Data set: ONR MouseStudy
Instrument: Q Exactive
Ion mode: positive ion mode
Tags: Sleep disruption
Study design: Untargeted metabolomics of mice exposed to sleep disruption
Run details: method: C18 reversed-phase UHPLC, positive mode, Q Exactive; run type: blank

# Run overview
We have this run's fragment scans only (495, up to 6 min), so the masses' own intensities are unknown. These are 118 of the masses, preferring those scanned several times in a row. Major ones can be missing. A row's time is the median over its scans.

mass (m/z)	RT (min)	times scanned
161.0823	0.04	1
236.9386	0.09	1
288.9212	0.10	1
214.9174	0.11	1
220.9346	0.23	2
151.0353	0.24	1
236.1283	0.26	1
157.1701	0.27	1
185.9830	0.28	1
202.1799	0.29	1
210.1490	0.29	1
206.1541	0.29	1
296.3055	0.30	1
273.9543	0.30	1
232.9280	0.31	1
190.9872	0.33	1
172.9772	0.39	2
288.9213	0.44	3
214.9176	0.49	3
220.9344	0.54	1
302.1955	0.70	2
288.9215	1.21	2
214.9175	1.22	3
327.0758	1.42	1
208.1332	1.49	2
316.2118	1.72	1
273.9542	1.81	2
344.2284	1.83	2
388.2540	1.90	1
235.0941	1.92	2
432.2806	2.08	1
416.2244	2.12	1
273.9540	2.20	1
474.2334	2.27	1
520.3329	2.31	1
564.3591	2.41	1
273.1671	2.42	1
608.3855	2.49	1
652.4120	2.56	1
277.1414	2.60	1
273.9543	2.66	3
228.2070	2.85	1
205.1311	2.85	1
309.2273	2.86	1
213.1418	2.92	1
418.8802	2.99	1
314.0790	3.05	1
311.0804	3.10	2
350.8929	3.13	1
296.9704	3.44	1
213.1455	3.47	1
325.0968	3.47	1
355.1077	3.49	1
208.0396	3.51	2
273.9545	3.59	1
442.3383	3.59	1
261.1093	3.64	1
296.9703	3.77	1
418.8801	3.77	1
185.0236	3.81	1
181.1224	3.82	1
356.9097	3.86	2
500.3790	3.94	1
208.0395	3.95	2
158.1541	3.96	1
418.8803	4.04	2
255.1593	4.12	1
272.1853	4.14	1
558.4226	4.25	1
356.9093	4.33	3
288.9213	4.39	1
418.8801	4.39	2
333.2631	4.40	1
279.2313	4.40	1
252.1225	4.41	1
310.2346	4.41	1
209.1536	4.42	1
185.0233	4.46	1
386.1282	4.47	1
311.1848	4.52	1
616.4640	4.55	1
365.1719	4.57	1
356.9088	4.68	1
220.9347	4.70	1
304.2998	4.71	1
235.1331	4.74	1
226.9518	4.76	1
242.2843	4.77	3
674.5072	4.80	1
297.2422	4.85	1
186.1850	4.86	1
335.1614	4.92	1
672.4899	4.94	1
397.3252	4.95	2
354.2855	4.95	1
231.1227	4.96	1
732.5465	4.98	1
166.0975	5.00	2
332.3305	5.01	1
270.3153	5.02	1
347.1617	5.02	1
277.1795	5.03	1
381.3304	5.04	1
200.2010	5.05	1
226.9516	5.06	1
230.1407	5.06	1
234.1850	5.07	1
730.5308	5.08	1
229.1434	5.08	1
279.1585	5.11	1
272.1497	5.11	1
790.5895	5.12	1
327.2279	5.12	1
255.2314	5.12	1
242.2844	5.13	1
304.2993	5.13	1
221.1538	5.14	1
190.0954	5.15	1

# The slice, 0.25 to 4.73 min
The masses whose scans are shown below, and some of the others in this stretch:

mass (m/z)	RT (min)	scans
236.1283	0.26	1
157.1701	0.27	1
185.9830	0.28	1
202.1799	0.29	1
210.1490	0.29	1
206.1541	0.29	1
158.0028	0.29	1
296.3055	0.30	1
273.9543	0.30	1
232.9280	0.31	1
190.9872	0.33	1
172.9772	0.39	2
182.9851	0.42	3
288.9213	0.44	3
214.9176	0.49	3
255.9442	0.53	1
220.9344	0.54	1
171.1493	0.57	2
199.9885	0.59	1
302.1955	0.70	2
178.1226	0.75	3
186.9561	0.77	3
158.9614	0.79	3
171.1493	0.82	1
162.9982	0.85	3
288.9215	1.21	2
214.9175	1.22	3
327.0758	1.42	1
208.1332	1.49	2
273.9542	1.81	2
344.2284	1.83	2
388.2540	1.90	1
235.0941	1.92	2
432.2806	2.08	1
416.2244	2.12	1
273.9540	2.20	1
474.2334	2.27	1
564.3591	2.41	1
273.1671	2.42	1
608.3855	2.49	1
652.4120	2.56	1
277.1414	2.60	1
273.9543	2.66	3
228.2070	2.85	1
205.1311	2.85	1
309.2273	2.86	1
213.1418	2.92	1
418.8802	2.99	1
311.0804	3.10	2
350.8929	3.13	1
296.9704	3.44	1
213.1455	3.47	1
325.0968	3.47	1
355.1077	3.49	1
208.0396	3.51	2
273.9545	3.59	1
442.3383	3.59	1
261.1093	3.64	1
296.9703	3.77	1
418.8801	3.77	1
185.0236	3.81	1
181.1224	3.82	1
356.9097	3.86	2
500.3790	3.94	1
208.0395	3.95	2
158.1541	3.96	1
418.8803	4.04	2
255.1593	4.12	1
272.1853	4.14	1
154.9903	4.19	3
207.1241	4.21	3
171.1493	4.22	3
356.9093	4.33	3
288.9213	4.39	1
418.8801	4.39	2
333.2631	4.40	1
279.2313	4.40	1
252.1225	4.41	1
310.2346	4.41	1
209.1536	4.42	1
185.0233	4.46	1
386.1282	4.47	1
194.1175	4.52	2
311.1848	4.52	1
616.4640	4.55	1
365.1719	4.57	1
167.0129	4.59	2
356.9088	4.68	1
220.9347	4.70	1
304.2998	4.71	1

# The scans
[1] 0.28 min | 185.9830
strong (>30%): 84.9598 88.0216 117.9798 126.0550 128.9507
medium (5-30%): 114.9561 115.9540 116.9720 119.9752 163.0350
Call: Reads as inorganic or metal-containing ion.

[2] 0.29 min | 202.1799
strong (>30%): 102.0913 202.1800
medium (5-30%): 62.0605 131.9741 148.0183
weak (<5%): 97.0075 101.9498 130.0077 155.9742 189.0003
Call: Tentatively 4-Hydroxy-1-(2-hydroxyethyl)-2,2,6,6-tetramethylpiperidine, CC1(C)CC(O)CC(C)(C)N1CCO (C11H23NO2, [M+H]+).
Structure candidates for C11H23NO2 [M+H]+, most likely first: 4-Hydroxy-1-(2-hydroxyethyl)-2,2,6,6-tetramethylpiperidine, CC1(C)CC(O)CC(C)(C)N1CCO, p=54%; 1-(2-hydroxyethyl)-2,2,5,5-tetramethylpiperidin-4-ol, CC1(C)CN(CCO)C(C)(C)CC1O, p=7%; 1-hydroxy-2,2,6-trimethyl-6-propylpiperidin-4-ol, CCCC1(C)CC(O)CC(C)(C)N1O, p=7%; 2,2-diethyl-1-hydroxy-6,6-dimethylpiperidin-4-ol, CCC1(CC)CC(O)CC(C)(C)N1O, p=4%; other, p=28%

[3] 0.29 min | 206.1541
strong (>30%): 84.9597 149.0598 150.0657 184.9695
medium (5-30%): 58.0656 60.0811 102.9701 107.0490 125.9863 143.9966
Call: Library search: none. No confident formula.

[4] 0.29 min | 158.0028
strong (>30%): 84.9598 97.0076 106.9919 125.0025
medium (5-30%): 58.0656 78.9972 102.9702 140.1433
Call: Reads as calcium adduct ion (CaC6H4N3+).

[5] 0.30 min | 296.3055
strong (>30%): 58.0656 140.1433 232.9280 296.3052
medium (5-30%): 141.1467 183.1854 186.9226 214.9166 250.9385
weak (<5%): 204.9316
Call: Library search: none. No confident formula.

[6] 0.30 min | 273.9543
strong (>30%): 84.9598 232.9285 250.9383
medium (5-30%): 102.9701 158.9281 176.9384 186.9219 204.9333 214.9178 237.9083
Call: Reads as inorganic or metal-containing ion.

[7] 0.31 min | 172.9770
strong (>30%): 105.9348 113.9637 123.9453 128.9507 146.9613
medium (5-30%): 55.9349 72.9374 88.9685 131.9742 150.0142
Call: Reads as inorganic or metal-containing ion.

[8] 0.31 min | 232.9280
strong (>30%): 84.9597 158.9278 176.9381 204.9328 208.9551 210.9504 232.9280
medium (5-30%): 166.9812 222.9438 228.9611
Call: Reads as inorganic or metal-containing ion.

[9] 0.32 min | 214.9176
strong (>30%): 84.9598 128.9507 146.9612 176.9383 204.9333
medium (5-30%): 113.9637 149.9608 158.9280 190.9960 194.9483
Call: Reads as inorganic or metal-containing ion.

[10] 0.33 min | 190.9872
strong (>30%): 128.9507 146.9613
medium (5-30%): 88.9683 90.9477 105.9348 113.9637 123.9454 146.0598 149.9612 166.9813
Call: Reads as inorganic or metal-containing ion.

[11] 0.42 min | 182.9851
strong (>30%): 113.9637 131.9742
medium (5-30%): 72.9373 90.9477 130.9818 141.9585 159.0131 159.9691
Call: Reads as inorganic or metal-containing ion.

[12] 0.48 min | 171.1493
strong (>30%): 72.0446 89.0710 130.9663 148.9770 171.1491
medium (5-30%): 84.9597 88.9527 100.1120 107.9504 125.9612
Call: Tentative composition C9H19N2O+.

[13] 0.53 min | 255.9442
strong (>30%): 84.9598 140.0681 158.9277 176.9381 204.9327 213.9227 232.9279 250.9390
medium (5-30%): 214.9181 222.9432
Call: Reads as inorganic or metal-containing ion.

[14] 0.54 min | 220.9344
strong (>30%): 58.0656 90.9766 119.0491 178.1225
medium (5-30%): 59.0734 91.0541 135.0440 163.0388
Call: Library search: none. No confident formula.

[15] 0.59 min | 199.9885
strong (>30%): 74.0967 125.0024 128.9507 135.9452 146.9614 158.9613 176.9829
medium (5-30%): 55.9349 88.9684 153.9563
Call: Reads as inorganic or metal-containing ion.

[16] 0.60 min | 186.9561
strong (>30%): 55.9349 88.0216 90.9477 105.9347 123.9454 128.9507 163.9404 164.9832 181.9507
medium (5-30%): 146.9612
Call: Reads as inorganic or metal-containing ion.

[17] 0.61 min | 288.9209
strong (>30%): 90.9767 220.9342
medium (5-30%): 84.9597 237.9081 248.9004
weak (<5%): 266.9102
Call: Reads as inorganic or metal-containing ion.

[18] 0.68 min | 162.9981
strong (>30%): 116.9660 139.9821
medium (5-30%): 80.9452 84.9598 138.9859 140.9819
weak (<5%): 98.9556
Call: Reads as inorganic or metal-containing ion.

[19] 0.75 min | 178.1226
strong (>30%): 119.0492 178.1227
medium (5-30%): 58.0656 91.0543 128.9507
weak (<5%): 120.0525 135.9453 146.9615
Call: [M]+ of C11H16NO, probably trimethyl(phenacyl)azanium, C[N+](C)(C)CC(=O)c1ccccc1.
Structure candidates for C11H16NO [M]+, most likely first: trimethyl(phenacyl)azanium, C[N+](C)(C)CC(=O)c1ccccc1, p=76%; other, p=24%

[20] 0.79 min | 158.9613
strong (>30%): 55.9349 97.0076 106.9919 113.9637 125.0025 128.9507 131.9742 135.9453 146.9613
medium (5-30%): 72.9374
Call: Reads as salt cluster ion.

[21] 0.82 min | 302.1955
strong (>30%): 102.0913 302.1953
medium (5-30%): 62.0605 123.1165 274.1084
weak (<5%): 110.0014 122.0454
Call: [M+H]+ of C15H27NO5, probably CC1(C)CC(OC(=O)CCC(=O)O)CC(C)(C)N1CCO.
Structure candidates for C15H27NO5 [M+H]+, most likely first: CC1(C)CC(OC(=O)CCC(=O)O)CC(C)(C)N1CCO, p=71%; other, p=29%

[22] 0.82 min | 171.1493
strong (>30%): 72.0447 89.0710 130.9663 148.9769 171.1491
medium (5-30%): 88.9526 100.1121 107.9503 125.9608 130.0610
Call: Tentative composition C9H19N2O+. Some main peaks are unassigned, so the spectrum may be mixed.

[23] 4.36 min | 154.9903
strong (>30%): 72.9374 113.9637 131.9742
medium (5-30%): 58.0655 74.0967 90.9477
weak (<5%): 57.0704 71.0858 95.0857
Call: Reads as inorganic or metal-containing ion.

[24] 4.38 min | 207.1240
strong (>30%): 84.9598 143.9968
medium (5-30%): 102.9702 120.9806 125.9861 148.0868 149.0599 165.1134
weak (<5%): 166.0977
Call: Tentative composition C10H15N4O+. This spectrum alone may not be enough to confirm it. Some main peaks are unassigned, so the spectrum may be mixed.

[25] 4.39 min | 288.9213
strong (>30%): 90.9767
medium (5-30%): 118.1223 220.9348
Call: Reads as inorganic or metal-containing ion. This scan alone may not settle the call.

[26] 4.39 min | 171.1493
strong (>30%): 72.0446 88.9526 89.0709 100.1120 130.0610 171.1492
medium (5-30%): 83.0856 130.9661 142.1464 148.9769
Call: Ion C9H19N2O+, likely [M+H]+ of C9H18N2O; structure open.

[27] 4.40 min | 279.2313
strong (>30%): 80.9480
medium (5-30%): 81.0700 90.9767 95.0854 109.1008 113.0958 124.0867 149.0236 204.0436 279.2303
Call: Tentative composition C18H31O2+. Some main peaks are unassigned, so the spectrum may be mixed.

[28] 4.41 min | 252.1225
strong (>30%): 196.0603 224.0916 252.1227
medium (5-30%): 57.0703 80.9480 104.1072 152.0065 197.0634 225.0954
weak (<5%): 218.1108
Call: [M+H]+ of C13H17NO4, probably CCOC(=O)c1cc(C(=O)OCC)c(C)nc1C.
Structure candidates for C13H17NO4 [M+H]+, most likely first: CCOC(=O)c1cc(C(=O)OCC)c(C)nc1C, p=74%; other, p=26%

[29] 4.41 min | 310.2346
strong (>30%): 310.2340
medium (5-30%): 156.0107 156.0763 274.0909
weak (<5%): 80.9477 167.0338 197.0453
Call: Ion formula C16H33NNaO3+; adduct and structure open. Another ion of the same compound would help confirm this.

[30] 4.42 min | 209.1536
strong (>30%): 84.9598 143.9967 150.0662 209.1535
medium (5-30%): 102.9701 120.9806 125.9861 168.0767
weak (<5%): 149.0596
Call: Tentative composition C13H21O2+. Another ion of the same compound would help confirm this. Some main peaks are unassigned, so the spectrum may be mixed.

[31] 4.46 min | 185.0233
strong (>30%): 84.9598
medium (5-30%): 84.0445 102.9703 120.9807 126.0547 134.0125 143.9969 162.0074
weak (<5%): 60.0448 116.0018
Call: Reads as calcium adduct ion (CaC5H9N2O3+).

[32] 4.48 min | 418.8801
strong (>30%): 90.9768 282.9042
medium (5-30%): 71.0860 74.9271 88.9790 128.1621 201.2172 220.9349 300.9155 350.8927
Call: Reads as inorganic or metal-containing ion.

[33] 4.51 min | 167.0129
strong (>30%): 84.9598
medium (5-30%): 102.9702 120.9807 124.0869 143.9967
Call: Reads as calcium adduct ion (CaC5H7N2O2+).

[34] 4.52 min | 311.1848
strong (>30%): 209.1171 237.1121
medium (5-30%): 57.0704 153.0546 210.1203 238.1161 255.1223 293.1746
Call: Ion C17H27O5+, likely [M+H]+ of C17H26O5; structure open.

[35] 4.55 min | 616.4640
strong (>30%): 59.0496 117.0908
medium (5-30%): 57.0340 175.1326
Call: [M+NH4]+ of C30H62O11, probably PPG (10), CC(O)COC(C)COC(C)COC(C)COC(C)COC(C)COC(C)COC(C)COC(C)COC(C)CO.
Structure candidates for C30H62O11 [M+NH4]+, most likely first: PPG (10), CC(O)COC(C)COC(C)COC(C)COC(C)COC(C)COC(C)COC(C)COC(C)COC(C)CO, p=81%; CC(O)COC(C)COC(C)COC(C)COC(C)COCC(C)OCC(C)OCC(C)OCC(C)OCC(C)O, p=6%; other, p=13%

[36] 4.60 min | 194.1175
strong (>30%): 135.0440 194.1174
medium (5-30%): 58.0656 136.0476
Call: Tentatively (4-carboxyphenyl)methyl-trimethylazanium, C[N+](C)(C)Cc1ccc(C(=O)O)cc1 (C11H16NO2, [M]+).
Structure candidates for C11H16NO2 [M]+, most likely first: (4-carboxyphenyl)methyl-trimethylazanium, C[N+](C)(C)Cc1ccc(C(=O)O)cc1, p=57%; (3-carboxyphenyl)methyl-trimethylazanium, C[N+](C)(C)Cc1cccc(C(=O)O)c1, p=6%; other, p=37%

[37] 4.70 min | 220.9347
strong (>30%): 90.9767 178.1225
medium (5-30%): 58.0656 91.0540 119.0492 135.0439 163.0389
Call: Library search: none. No confident formula.

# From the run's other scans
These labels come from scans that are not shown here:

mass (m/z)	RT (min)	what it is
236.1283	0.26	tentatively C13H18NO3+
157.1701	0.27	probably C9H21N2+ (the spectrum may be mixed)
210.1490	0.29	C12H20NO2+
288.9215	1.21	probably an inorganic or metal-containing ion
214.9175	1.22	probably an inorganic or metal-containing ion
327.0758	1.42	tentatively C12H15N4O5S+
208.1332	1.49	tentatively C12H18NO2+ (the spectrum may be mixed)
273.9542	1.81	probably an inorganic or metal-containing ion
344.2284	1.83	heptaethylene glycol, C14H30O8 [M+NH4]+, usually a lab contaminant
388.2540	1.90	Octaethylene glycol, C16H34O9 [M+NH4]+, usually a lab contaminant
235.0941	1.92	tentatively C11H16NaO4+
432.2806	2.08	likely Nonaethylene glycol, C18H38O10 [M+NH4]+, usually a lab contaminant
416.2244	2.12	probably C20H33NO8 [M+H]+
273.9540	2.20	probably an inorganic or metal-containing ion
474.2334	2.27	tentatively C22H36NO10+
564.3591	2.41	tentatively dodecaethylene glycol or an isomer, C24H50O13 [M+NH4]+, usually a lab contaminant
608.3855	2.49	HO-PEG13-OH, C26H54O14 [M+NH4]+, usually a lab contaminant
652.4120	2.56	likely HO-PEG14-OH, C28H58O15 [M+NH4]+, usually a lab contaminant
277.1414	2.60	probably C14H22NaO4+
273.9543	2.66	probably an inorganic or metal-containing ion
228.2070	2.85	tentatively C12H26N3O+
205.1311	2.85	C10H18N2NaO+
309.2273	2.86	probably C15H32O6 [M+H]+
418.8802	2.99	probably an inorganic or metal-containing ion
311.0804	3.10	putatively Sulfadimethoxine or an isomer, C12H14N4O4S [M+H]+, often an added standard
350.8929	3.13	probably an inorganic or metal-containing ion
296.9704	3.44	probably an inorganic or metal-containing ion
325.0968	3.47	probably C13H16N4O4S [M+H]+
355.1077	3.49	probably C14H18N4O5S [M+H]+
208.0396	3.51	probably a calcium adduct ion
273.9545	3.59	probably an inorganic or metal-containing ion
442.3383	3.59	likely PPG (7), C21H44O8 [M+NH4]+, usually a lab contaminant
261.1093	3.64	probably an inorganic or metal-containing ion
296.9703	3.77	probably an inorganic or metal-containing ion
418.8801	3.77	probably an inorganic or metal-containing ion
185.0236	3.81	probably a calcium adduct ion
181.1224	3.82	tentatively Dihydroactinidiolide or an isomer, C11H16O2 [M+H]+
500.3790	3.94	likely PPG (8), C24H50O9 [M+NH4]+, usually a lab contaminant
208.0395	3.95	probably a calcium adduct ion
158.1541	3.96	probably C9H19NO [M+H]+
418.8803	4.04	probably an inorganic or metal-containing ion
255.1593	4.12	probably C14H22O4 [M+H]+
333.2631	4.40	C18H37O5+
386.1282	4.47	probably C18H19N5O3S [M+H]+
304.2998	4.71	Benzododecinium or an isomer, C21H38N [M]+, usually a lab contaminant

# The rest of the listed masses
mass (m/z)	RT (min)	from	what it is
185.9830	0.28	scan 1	probably an inorganic or metal-containing ion
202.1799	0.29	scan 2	tentatively 4-Hydroxy-1-(2-hydroxyethyl)-2,2,6,6-tetramethylpiperidine, C11H23NO2 [M+H]+, usually a lab contaminant
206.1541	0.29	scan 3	no label
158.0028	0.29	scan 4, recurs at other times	probably a calcium adduct ion (perhaps background, or a peak's tail)
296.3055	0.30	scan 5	no label
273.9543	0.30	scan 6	probably an inorganic or metal-containing ion
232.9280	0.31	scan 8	probably an inorganic or metal-containing ion
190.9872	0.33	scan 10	probably an inorganic or metal-containing ion
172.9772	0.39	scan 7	probably an inorganic or metal-containing ion
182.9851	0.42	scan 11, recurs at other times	probably an inorganic or metal-containing ion (perhaps background, or a peak's tail)
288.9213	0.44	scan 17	probably an inorganic or metal-containing ion
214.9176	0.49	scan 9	probably an inorganic or metal-containing ion
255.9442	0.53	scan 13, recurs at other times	probably an inorganic or metal-containing ion (perhaps background, or a peak's tail)
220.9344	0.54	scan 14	no label
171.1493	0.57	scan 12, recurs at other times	tentatively C9H19N2O+ (perhaps background, or a peak's tail)
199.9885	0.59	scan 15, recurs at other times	probably an inorganic or metal-containing ion (perhaps background, or a peak's tail)
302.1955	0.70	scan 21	likely CC1(C)CC(OC(=O)CCC(=O)O)CC(C)(C)N1CCO, C15H27NO5 [M+H]+, usually a lab contaminant
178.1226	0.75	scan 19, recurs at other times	likely trimethyl(phenacyl)azanium, C11H16NO [M]+ (perhaps background, or a peak's tail)
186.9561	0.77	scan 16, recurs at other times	probably an inorganic or metal-containing ion (perhaps background, or a peak's tail)
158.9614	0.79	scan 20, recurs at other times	probably a salt cluster ion (perhaps background, or a peak's tail)
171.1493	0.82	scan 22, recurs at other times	tentatively C9H19N2O+ (the spectrum may be mixed) (perhaps background, or a peak's tail)
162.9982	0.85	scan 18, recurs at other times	probably an inorganic or metal-containing ion (perhaps background, or a peak's tail)
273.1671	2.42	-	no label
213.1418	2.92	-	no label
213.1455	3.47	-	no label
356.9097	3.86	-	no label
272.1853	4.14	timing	probably [M+NH4]+ of the molecule that gives 255.1593 (C14H22O4)
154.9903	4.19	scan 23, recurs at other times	probably an inorganic or metal-containing ion (perhaps background, or a peak's tail)
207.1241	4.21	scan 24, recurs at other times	tentatively C10H15N4O+ (the spectrum may be mixed) (perhaps background, or a peak's tail)
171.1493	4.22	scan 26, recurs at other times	probably C9H18N2O [M+H]+ (perhaps background, or a peak's tail)
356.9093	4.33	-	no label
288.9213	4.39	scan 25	probably an inorganic or metal-containing ion
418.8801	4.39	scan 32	probably an inorganic or metal-containing ion
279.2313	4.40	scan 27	tentatively C18H31O2+ (the spectrum may be mixed)
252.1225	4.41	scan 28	likely CCOC(=O)c1cc(C(=O)OCC)c(C)nc1C, C13H17NO4 [M+H]+
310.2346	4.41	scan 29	probably C16H33NNaO3+
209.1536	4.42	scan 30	tentatively C13H21O2+ (the spectrum may be mixed)
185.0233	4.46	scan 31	probably a calcium adduct ion
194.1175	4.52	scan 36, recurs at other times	tentatively (4-carboxyphenyl)methyl-trimethylazanium, C11H16NO2 [M]+, usually a lab contaminant (perhaps background, or a peak's tail)
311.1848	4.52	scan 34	probably C17H26O5 [M+H]+
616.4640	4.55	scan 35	likely PPG (10), C30H62O11 [M+NH4]+, usually a lab contaminant
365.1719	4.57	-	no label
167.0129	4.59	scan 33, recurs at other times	probably a calcium adduct ion (perhaps background, or a peak's tail)
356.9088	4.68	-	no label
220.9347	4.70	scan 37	no label

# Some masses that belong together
- At 4.12 min, 2 masses probably come from one molecule, C14H22O4: 255.1593 [M+H]+ and 272.1853 [M+NH4]+.